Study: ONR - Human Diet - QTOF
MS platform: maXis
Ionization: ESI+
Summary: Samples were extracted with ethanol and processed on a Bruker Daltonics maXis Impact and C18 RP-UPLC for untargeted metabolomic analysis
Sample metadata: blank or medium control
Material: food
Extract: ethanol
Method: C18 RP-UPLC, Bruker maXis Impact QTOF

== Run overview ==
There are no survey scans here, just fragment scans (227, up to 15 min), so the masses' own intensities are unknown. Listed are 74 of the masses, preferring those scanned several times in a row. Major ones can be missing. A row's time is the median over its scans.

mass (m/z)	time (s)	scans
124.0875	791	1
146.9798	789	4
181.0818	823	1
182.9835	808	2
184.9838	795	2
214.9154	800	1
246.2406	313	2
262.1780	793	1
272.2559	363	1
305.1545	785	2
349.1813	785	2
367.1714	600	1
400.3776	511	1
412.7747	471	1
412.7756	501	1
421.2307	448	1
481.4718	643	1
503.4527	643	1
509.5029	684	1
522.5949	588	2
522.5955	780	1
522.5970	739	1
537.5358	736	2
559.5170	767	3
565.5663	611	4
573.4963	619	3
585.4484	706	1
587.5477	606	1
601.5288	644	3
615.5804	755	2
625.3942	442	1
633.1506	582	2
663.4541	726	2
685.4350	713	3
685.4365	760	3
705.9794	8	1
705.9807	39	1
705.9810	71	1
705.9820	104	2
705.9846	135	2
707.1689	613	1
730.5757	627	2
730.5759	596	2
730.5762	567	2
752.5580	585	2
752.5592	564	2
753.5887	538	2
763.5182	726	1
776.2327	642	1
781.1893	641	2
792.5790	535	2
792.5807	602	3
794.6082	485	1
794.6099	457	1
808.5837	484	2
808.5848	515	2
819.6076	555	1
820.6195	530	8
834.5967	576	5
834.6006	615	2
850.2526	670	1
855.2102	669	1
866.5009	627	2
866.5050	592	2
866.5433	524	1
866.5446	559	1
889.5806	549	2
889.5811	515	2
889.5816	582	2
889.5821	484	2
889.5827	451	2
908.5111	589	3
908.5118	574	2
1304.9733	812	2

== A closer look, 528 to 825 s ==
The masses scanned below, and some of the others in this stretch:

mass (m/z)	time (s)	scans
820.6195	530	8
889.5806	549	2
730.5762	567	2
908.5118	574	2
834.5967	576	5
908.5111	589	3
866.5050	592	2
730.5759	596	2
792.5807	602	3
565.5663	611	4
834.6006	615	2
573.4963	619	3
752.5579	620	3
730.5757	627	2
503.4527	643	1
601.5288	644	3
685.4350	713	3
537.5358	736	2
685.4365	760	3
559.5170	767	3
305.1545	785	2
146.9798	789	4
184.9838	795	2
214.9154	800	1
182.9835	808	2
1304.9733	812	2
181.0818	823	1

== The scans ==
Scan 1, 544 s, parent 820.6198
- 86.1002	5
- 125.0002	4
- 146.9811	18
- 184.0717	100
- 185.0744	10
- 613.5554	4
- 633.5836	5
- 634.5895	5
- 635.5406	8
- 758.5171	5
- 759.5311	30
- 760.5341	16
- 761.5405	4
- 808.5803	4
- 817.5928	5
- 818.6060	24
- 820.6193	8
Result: Ion formula probably C48H87NO7P+. Another ion of the same compound would help confirm this.

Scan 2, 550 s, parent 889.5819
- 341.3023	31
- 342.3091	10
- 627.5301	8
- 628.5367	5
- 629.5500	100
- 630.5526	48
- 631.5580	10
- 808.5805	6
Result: Tentatively the lipid PI 38:3 (C47H85O13P, [M+H]+). (p = 0.57).
Annotated peaks:
  629.5500 = C41H73O4+

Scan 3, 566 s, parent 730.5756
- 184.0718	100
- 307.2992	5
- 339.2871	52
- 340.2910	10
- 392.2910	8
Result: Ion formula probably C41H81NO7P+. This scan alone may not settle the call.

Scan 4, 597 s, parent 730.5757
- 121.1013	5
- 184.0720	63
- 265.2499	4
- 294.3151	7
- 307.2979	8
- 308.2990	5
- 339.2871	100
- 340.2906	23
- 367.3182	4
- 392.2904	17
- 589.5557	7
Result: The ion is C41H81NO7P+. This scan alone may not settle the call.

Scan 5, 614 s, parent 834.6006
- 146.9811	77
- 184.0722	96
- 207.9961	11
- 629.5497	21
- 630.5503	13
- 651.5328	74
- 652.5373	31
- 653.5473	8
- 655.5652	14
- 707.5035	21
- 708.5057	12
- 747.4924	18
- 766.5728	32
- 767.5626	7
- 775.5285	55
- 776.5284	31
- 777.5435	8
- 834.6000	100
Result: Probably PC 40:6, C48H84NO8P, as [M+H]+. This scan alone may not settle the call. (p = 0.90).
Annotated peaks:
  629.5497 = C41H73O4+
  653.5473 = C36H78O7P+
  655.5652 = C43H75O4+
  707.5035 = C41H72O7P+
  766.5728 = C44H81NO7P+ loss of C4H4O
  775.5285 = C45H76O8P+ loss of C3H9N
  777.5435 = C45H78O8P+ loss of C3H7N
  834.6000 = C48H85NO8P+ precursor

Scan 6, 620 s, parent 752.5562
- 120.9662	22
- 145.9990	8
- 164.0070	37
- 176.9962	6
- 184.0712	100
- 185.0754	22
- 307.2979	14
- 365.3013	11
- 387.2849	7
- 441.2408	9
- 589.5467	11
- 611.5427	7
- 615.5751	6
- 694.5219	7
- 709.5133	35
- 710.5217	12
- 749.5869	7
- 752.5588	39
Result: Ion formula probably C41H80NNaO7P+. (p = 0.69).
Annotated peaks:
  307.2979 = C19H40NaO+
  365.3013 = C21H42NaO3+
  709.5133 = C39H75NaO7P+ loss of C2H5N
  752.5588 = C41H80NNaO7P+ precursor

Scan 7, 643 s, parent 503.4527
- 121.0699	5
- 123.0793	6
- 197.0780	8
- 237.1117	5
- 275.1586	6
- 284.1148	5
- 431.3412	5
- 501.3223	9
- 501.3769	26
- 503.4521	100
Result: Ion formula probably C30H60N2NaO2+. Another ion of the same compound would help confirm this.

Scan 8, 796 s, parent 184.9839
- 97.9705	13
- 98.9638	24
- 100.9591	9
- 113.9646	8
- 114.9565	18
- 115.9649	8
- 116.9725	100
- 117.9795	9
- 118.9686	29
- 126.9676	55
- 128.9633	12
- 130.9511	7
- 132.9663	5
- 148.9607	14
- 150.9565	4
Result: Likely inorganic or metal-containing ion. (p = 0.80)

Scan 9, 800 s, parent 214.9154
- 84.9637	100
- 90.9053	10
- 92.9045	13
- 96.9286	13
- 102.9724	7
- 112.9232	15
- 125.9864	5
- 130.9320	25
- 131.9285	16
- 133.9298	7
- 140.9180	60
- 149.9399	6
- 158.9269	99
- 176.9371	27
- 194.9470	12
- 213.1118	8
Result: Likely inorganic or metal-containing ion. (p = 0.80)

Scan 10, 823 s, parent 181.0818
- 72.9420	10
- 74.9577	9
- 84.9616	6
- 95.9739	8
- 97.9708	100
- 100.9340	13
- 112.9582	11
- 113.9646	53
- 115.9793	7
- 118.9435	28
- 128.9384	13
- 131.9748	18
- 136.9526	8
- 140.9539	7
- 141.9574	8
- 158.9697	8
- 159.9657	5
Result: Likely inorganic or metal-containing ion. (p = 0.80)

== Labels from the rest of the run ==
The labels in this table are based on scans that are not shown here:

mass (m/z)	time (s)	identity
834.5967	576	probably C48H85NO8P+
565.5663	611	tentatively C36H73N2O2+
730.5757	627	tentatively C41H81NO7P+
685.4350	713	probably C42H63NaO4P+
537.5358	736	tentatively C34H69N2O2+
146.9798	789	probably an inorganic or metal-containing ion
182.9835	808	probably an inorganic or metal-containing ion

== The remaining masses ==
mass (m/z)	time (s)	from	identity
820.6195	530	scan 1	tentatively C48H87NO7P+
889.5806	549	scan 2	tentatively PI 38:3, C47H85O13P [M+H]+
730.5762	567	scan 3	tentatively C41H81NO7P+
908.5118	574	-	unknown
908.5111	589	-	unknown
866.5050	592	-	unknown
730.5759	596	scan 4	probably C41H81NO7P+
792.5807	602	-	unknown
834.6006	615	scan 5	likely PC 40:6, C48H84NO8P [M+H]+
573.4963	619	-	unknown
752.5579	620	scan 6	tentatively C41H80NNaO7P+
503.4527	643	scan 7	tentatively C30H60N2NaO2+
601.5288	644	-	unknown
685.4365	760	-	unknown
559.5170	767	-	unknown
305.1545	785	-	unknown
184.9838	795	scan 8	probably an inorganic or metal-containing ion
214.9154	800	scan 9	probably an inorganic or metal-containing ion
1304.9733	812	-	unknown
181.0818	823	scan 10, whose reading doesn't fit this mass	unknown